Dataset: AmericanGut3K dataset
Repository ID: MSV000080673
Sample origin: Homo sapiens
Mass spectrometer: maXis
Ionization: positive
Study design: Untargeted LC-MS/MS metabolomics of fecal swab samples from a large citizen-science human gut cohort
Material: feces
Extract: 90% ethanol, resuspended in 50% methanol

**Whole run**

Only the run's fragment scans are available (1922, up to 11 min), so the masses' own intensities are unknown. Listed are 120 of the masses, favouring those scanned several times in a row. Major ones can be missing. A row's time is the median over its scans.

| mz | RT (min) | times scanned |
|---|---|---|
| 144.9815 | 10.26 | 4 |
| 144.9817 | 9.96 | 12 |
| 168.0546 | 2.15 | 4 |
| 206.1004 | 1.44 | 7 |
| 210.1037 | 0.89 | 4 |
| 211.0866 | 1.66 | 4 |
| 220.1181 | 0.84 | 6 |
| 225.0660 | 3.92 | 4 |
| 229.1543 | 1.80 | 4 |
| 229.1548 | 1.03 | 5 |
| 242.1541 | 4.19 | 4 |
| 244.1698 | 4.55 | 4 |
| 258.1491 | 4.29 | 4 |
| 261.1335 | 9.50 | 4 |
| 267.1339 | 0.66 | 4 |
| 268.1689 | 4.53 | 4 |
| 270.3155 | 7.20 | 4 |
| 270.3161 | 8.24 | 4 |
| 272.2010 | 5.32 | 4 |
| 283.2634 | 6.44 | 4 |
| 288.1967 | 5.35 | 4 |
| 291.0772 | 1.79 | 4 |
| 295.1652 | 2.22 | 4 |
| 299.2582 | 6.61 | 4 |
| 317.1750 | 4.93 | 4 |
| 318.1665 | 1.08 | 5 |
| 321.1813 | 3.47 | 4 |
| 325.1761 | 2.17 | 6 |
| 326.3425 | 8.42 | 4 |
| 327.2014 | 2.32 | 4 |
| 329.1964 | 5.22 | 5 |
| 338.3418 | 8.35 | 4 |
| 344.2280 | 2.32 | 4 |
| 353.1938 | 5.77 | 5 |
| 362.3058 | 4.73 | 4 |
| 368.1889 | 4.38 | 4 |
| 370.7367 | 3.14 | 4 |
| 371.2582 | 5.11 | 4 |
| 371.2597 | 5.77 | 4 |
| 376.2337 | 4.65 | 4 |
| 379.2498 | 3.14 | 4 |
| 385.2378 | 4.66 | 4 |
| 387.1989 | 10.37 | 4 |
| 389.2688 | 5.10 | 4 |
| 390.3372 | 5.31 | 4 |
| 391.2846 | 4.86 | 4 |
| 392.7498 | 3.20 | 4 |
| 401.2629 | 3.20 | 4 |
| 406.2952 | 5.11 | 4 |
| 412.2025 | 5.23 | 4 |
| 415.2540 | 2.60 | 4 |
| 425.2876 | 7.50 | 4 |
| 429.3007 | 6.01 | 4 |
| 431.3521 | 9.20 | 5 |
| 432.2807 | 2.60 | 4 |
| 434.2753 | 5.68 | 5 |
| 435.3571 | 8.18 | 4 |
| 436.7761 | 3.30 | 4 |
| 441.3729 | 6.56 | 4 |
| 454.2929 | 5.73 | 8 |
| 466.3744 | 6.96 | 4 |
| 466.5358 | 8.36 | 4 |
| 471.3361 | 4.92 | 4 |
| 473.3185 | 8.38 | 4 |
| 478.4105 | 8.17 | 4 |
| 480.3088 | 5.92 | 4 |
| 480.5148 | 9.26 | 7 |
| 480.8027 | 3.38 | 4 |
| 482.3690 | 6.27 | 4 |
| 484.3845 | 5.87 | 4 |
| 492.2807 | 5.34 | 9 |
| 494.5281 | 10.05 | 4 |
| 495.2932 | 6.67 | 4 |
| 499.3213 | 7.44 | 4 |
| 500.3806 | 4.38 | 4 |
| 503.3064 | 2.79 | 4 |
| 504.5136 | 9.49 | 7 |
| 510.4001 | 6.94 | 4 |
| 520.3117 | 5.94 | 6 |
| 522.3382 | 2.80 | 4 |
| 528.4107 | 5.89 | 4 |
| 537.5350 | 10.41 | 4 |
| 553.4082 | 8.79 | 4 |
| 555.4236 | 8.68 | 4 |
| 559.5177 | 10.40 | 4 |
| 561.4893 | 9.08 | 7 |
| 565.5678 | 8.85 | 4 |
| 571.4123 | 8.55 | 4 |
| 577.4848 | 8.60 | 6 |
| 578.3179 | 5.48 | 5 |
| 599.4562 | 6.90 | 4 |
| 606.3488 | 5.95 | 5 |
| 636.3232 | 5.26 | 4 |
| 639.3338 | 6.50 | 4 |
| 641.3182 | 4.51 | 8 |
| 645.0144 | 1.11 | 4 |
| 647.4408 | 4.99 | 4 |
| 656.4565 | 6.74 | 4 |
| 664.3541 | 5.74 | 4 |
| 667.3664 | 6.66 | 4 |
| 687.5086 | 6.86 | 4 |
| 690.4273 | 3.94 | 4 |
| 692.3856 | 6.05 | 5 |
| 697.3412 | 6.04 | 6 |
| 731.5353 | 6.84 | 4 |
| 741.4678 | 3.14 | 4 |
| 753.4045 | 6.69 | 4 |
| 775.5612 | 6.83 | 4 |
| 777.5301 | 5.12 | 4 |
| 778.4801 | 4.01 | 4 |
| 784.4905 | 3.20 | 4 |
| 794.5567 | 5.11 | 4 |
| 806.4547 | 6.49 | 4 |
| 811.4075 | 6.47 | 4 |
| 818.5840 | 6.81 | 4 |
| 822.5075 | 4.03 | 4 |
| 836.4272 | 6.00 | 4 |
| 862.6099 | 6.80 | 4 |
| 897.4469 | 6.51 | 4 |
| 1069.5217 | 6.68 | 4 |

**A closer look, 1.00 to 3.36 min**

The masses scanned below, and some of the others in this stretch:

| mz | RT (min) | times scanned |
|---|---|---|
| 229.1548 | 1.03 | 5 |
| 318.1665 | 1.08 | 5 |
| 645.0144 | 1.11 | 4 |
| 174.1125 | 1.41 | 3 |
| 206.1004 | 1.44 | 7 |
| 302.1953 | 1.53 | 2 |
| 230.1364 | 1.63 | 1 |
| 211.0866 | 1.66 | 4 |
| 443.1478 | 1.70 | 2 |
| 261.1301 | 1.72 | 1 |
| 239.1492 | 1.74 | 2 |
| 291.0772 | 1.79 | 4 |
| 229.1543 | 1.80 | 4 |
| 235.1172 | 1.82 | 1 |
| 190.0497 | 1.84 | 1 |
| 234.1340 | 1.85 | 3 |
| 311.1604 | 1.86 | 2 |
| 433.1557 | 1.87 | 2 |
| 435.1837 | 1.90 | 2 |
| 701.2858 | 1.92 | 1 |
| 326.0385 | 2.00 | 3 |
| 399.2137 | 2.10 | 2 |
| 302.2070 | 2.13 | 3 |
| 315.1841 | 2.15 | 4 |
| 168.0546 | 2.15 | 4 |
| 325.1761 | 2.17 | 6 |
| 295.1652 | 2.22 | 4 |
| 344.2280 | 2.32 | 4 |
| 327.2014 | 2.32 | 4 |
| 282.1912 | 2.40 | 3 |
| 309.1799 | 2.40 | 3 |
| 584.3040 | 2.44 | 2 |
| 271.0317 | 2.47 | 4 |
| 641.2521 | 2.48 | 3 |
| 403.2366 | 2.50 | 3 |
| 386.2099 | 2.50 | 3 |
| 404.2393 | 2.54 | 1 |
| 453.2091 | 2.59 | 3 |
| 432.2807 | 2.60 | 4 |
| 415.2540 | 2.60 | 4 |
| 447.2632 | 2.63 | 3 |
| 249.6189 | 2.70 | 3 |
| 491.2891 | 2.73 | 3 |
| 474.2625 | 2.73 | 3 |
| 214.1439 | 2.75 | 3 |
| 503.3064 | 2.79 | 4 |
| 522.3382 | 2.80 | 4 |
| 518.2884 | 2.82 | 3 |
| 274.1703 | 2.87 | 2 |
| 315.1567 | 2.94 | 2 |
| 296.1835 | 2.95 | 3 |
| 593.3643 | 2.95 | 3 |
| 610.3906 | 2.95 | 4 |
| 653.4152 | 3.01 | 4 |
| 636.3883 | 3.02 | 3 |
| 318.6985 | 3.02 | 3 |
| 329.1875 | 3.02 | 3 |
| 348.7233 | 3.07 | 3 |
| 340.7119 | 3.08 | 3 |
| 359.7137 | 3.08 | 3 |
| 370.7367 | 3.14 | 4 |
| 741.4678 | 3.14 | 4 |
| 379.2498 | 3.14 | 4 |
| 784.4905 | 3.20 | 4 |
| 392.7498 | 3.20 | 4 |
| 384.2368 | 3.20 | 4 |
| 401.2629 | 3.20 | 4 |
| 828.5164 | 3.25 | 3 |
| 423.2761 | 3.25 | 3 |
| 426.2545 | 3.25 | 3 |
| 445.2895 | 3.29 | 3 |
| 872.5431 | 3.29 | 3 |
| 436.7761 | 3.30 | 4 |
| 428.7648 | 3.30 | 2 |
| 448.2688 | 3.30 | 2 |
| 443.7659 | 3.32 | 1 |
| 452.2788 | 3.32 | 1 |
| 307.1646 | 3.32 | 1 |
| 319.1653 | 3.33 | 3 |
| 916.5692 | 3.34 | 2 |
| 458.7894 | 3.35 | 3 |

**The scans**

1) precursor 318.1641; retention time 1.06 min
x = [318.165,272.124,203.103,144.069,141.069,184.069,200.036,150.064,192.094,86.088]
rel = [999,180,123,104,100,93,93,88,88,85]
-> Small ions: 141.069 C11H9+. Formula: undetermined. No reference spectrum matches.

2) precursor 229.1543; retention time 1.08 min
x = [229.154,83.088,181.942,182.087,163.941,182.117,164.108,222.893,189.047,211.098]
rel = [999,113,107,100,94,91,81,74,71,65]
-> Best ion formula, uncertain: C11H21N2O3+. This scan alone may not settle the call.

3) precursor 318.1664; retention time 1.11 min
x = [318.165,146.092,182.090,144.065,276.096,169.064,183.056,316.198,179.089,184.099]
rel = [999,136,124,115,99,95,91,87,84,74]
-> Small ions: 146.092 C5H12N3O2+, 144.065 C6H10NO3+. Formula: undetermined. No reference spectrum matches.

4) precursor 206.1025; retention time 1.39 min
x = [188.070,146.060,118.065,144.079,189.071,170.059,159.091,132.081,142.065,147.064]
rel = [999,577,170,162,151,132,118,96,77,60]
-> Small ions: 159.091 C10H11N2+. Formula candidates: C9H12N5O+ 0.12. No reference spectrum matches.

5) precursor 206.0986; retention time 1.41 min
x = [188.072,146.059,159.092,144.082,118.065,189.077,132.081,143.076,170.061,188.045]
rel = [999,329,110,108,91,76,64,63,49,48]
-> Small ions: 132.081 C9H10N+, 118.065 C8H8N+. Formula: undetermined. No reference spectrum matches.

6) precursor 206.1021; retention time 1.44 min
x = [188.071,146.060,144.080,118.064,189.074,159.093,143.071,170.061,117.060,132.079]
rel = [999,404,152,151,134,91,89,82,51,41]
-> Small ions: 144.080 C10H10N+, 143.071 C7H11O3+. Formula: undetermined. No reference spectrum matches.

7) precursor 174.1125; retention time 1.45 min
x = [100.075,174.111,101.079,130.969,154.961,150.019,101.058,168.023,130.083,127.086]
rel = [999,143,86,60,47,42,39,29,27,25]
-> C8H16NO3+; most likely C8H15NO3 as [M+H]+. No structure assigned. This scan alone may not settle the call. Confidence 0.77.
Peak formulas, by exact mass:
  174.111 C8H16NO3+ precursor
  100.075 C5H10NO+ loss of C3H6O2

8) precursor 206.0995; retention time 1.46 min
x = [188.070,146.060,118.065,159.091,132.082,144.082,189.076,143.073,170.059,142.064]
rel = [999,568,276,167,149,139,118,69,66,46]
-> Small ions: 144.082 C10H10N+, 118.065 C8H8N+. Formula: undetermined. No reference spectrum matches.

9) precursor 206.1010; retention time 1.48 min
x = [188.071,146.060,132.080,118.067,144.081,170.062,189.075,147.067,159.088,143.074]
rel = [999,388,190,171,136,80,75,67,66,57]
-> Best ion formula, uncertain: C8H16NO5+. The call may need more than this one scan. Much of the strong signal is not assigned to this ion.

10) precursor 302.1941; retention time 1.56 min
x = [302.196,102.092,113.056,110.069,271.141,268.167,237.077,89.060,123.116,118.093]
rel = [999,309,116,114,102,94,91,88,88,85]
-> Best ion formula, uncertain: C15H28NO5+. This scan alone may not settle the call.

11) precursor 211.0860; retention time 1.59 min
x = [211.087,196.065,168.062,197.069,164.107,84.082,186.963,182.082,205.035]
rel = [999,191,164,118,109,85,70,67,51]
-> The ion is C13H11N2O+. This scan alone may not settle the call.

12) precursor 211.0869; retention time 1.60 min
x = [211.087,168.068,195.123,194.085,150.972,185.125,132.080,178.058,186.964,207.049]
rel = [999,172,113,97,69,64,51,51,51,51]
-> Best ion formula, uncertain: C13H11N2O+.

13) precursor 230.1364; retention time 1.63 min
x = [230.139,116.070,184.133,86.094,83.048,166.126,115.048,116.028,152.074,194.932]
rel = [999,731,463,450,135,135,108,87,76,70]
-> Small ions: 116.070 C5H10NO2+. Formula: undetermined. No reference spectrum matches.

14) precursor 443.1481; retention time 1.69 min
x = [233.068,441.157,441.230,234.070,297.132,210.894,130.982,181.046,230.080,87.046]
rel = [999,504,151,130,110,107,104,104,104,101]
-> The ion is C26H20N4NaO2+. This ion alone may not settle the call.

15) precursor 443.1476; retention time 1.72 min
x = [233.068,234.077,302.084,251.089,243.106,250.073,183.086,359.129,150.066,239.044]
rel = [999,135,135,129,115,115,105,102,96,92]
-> [2M+Na]+ of C13H10N2O, probably Pyocyanin, C[n+]1c2ccccc2nc2c([O-])cccc21. This ion alone may not settle the call. Confidence 0.84.
Peak formulas, by exact mass:
  359.129 C24H15N4+ loss of C2H5NaO2
  251.089 C12H12N4NaO+
  234.077 C13H11N2NaO+•
  233.068 C13H10N2NaO+
  150.066 C7H8N3O+

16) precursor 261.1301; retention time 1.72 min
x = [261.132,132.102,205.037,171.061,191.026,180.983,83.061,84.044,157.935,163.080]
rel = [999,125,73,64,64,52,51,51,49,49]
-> The ion is C10H22NaO6+. This ion alone may not settle the call.

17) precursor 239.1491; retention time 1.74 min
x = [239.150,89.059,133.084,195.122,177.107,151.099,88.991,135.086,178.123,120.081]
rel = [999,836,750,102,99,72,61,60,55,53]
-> [M+H]+ of C10H22O6, probably pentaethylene glycol, OCCOCCOCCOCCOCCO. Confidence 0.86. Class: Organooxygen compounds. This scan alone may not settle the call.
Structure candidates for C10H22O6 [M+H]+, most likely first:
  pentaethylene glycol, OCCOCCOCCOCCOCCO 0.86
  other 0.14
Peak formulas, by exact mass:
  239.150 C10H23O6+ precursor
  195.122 C8H19O5+ loss of C2H4O
  89.059 C4H9O2+ from *CCOCCO

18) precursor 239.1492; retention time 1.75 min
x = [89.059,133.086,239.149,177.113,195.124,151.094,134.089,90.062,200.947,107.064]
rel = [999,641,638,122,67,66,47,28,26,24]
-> [M+H]+ of C10H22O6, probably pentaethylene glycol, OCCOCCOCCOCCOCCO. Confidence 0.86. Class: Organooxygen compounds. This scan alone may not settle the call.
Structure candidates for C10H22O6 [M+H]+, most likely first:
  pentaethylene glycol, OCCOCCOCCOCCOCCO 0.86
  other 0.14
Peak formulas, by exact mass:
  239.149 C10H23O6+ precursor
  177.113 C8H17O4+ from *CCOCCOCCOCCO
  89.059 C4H9O2+ from *CCOCCO

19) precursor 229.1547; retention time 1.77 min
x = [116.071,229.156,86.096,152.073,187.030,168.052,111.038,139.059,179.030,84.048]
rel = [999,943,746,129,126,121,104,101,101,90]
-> [M+H]+ of C11H20N2O3; a weak lead is H-Ile-Pro-OH, CCC(C)C(N)C(=O)N1CCCC1C(=O)O or something close to it. Confidence 0.53. Class: Carboxylic acids and derivatives.
Structure candidates for C11H20N2O3 [M+H]+, most likely first:
  H-Ile-Pro-OH, CCC(C)C(N)C(=O)N1CCCC1C(=O)O 0.38
  Leucylproline, CC(C)CC(N)C(=O)N1CCCC1C(=O)O 0.09
  other 0.53
Peak formulas, by exact mass:
  229.156 C11H21N2O3+ precursor
  116.071 C5H10NO2+
  86.096 C5H12N+

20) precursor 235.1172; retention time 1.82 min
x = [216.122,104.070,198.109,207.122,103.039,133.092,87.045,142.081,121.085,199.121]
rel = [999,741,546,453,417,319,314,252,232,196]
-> Best ion formula, uncertain: C10H19O6+. The call may need more than this one scan.

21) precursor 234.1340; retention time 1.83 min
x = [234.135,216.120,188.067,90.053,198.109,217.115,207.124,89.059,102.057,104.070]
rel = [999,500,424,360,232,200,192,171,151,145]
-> Best ion formula, uncertain: C10H20NO5+.

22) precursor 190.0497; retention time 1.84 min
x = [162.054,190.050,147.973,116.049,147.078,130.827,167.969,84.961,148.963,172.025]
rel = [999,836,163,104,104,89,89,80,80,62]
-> [M+H]+ of C10H7NO3; best candidate, uncertain: Kynurenic acid, O=C(O)c1cc(=O)c2ccccc2[nH]1. Confidence 0.52.
Structure candidates for C10H7NO3 [M+H]+, most likely first:
  Kynurenic acid, O=C(O)c1cc(=O)c2ccccc2[nH]1 0.52
  (2-oxo-1H-quinolin-6-yl) formate, O=COc1ccc2[nH]c(=O)ccc2c1 0.05
  other 0.43
Peak formulas, by exact mass:
  190.050 C10H8NO3+ precursor
  162.054 C9H8NO2+ loss of CO
  116.049 C8H6N+ loss of C2H2O3

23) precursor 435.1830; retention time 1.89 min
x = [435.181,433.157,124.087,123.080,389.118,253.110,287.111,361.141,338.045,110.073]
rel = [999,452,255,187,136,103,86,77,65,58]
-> Formula: undetermined. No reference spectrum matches.

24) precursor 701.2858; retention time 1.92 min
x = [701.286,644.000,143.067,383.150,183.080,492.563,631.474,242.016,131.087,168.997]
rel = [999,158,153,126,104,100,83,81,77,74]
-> Best ion formula, uncertain: C27H50NaO19+. This ion alone may not settle the call.

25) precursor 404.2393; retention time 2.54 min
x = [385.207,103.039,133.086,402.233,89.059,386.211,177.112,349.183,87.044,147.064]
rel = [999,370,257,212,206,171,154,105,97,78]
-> Small ions: 103.039 C4H7O3+, 89.059 C4H9O2+, 87.044 C4H7O2+. Formula: undetermined. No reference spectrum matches.

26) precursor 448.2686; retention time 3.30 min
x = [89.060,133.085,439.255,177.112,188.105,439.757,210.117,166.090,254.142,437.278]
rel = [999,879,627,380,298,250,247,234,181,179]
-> Small ions: 89.060 C4H9O2+. Formula: undetermined. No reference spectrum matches.

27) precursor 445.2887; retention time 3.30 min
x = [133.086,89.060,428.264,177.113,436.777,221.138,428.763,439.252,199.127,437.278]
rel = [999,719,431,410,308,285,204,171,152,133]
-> Precursor loses NH3 to 428.264. Small ions: 89.060 C4H9O2+. Formula: undetermined. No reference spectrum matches.

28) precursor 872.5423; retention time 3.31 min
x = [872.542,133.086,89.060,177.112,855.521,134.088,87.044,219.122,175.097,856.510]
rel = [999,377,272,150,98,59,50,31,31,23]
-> [M+NH4]+ of C38H78O20; best candidate, uncertain: OCCOCCOCCOCCOCCOCCOCCOCCOCCOCCOCCOCCOCCOCCOCCOCCOCCOCCOCCO. Confidence 0.68. Class: Organooxygen compounds.
Structure candidates for C38H78O20 [M+NH4]+, most likely first:
  OCCOCCOCCOCCOCCOCCOCCOCCOCCOCCOCCOCCOCCOCCOCCOCCOCCOCCOCCO 0.68
  other 0.32
Peak formulas, by exact mass:
  872.542 C38H82NO20+ precursor
  856.510 C37H78NO20+ loss of CH4
  219.122 C10H19O5+
  177.112 C8H17O4+
  175.097 C8H15O4+
  89.060 C4H9O2+
  87.044 C4H7O2+

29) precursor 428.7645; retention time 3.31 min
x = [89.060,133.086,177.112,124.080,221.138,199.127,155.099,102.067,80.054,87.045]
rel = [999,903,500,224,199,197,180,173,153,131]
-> Small ions: 89.060 C4H9O2+, 87.045 C4H7O2+. Formula: undetermined. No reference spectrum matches.

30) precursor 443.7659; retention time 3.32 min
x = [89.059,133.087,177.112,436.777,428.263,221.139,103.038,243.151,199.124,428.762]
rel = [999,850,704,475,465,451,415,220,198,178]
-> Small ions: 103.038 C4H7O3+, 89.059 C4H9O2+. Formula: undetermined. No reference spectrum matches.

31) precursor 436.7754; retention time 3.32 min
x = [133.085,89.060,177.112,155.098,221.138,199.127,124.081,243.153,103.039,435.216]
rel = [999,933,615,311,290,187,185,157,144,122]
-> Small ions: 103.039 C4H7O3+, 89.060 C4H9O2+. Formula: undetermined. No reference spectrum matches.

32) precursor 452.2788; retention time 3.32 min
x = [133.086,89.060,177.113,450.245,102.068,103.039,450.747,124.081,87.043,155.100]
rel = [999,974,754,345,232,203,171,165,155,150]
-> Best ion formula, uncertain: C21H43NO7P+. The call may need more than this one scan. Confidence 0.55.
Peak formulas, by exact mass:
  177.113 C8H17O4+
  103.039 C4H7O3+
  89.060 C4H9O2+
  87.043 C4H7O2+

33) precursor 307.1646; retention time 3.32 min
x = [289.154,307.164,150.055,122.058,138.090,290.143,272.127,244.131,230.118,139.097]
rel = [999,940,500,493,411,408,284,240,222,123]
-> C16H23N2O4+; most likely C16H22N2O4 as [M+H]+. No structure assigned. Confidence 0.73.
Peak formulas, by exact mass:
  307.164 C16H23N2O4+ precursor
  289.154 C16H21N2O3+ loss of H2O
  272.127 C16H18NO3+ loss of H2O + NH3
  244.131 C15H18NO2+ loss of CH5NO2
  230.118 C14H16NO2+ loss of C2H7NO2
  150.055 C8H8NO2+
  138.090 C8H12NO+

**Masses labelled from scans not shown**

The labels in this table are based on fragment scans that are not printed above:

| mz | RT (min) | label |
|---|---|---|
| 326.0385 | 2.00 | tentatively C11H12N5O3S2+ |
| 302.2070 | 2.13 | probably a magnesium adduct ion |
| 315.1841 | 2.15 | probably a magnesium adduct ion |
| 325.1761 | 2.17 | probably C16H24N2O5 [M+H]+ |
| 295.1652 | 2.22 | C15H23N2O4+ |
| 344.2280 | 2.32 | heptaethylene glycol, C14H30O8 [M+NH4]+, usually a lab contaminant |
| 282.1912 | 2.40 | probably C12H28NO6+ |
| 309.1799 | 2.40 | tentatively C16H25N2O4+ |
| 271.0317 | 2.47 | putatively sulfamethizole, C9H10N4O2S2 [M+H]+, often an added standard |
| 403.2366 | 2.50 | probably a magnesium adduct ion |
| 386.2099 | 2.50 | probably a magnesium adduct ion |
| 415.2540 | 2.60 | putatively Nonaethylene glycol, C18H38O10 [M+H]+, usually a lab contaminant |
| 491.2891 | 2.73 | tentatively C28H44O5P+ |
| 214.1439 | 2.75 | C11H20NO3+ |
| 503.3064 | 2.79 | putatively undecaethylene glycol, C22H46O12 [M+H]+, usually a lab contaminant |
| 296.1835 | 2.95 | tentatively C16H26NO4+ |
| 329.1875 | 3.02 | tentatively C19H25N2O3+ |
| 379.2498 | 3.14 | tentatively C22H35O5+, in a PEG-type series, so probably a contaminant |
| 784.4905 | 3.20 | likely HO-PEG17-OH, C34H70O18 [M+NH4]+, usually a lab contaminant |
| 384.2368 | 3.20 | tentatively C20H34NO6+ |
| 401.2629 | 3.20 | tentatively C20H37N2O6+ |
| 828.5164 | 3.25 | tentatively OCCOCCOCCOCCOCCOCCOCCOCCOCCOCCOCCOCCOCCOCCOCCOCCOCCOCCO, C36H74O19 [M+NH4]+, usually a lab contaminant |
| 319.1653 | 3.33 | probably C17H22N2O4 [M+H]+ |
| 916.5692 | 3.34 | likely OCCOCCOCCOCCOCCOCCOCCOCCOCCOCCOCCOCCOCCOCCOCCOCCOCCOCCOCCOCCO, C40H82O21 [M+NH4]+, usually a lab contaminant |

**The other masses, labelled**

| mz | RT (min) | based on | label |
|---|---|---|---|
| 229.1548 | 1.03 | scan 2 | tentatively C11H21N2O3+ |
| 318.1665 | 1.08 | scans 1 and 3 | unknown |
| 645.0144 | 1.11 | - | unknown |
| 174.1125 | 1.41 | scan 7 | probably C8H15NO3 [M+H]+ |
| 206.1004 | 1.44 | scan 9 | tentatively C8H16NO5+ (the spectrum may be mixed) |
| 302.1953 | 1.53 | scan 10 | tentatively C15H28NO5+ |
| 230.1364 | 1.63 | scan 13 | unknown |
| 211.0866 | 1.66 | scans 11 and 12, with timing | probably [M+H]+ of the molecule that gives 443.1478 (likely Pyocyanin) |
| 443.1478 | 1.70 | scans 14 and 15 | likely Pyocyanin, C13H10N2O [2M+Na]+ |
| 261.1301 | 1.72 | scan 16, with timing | probably [M+Na]+ of the molecule that gives 239.1492 (likely pentaethylene glycol), usually a lab contaminant |
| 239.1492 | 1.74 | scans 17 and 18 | likely pentaethylene glycol, C10H22O6 [M+H]+, usually a lab contaminant |
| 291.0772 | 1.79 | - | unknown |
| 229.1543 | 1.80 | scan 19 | tentatively H-Ile-Pro-OH or an isomer, C11H20N2O3 [M+H]+ |
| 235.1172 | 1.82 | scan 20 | tentatively C10H19O6+ |
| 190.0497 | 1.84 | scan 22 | tentatively Kynurenic acid, C10H7NO3 [M+H]+ |
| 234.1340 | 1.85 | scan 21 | tentatively C10H20NO5+ |
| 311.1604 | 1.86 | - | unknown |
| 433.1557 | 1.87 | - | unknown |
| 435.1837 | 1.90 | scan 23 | unknown |
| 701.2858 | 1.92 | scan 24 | tentatively C27H50NaO19+ |
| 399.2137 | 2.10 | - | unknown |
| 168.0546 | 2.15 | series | probably a PEG-type polymer or detergent, in a series with steps of C2H4O |
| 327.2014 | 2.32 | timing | probably [M+H]+ of the molecule that gives 344.2280 (heptaethylene glycol), usually a lab contaminant |
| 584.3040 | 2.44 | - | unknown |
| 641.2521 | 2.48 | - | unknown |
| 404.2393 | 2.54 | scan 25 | unknown |
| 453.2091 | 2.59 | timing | probably [M+K]+ of the molecule that gives 415.2540 (putatively Nonaethylene glycol), usually a lab contaminant |
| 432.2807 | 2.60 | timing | probably [M+NH4]+ of the molecule that gives 415.2540 (putatively Nonaethylene glycol), usually a lab contaminant |
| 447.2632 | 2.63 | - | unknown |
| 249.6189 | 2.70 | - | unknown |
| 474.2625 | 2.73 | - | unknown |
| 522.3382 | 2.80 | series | probably a PEG-type polymer or detergent, in a series with steps of C2H4O |
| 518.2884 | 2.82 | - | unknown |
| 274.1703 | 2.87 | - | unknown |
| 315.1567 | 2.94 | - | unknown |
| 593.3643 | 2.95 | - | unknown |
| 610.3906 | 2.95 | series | probably a PEG-type polymer or detergent, in a series with steps of C2H4O |
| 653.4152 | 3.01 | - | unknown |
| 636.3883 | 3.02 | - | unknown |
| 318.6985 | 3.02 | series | probably a PEG-type polymer or detergent, in a series with steps of C2H4O |
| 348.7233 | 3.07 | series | probably a PEG-type polymer or detergent, in a series with steps of C2H4O |
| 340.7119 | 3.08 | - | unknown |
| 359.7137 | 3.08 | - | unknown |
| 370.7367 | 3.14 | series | probably a PEG-type polymer or detergent, in a series with steps of C2H4O |
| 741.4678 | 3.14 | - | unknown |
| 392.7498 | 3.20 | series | probably a PEG-type polymer or detergent, in a series with steps of C2H4O |
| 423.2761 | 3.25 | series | probably a PEG-type polymer or detergent, in a series with steps of C2H4O |
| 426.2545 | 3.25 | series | probably a PEG-type polymer or detergent, in a series with steps of C2H4O |
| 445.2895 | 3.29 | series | probably a PEG-type polymer or detergent, in a series with steps of C2H4O |
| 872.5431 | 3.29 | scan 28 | tentatively OCCOCCOCCOCCOCCOCCOCCOCCOCCOCCOCCOCCOCCOCCOCCOCCOCCOCCOCCO, C38H78O20 [M+NH4]+, usually a lab contaminant |
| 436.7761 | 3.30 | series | probably a PEG-type polymer or detergent, in a series with steps of C2H4O |
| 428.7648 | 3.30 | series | probably a PEG-type polymer or detergent, in a series with steps of C2H4O |
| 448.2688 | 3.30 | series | probably a PEG-type polymer or detergent, in a series with steps of C2H4O |
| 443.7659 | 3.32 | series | probably a PEG-type polymer or detergent, in a series with steps of C2H4O |
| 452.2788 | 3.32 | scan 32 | tentatively C21H43NO7P+, in a PEG-type series, so probably a contaminant |
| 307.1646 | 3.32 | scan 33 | probably C16H22N2O4 [M+H]+ |
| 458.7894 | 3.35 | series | probably a PEG-type polymer or detergent, in a series with steps of C2H4O |

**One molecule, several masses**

- At 1.70 min, 2 masses probably come from one molecule, likely Pyocyanin (C13H10N2O): 443.1478 [2M+Na]+ and 211.0866 [M+H]+.
- At 1.74 min, 2 masses probably come from one molecule, likely pentaethylene glycol (C10H22O6), usually a lab contaminant: 239.1492 [M+H]+ and 261.1301 [M+Na]+.
- At 2.32 min, 2 masses probably come from one molecule, heptaethylene glycol (C14H30O8), usually a lab contaminant: 344.2280 [M+NH4]+ and 327.2014 [M+H]+.
- At 2.60 min, 3 masses probably come from one molecule, putatively Nonaethylene glycol (C18H38O10), usually a lab contaminant: 415.2540 [M+H]+, 432.2807 [M+NH4]+ and 453.2091 [M+K]+.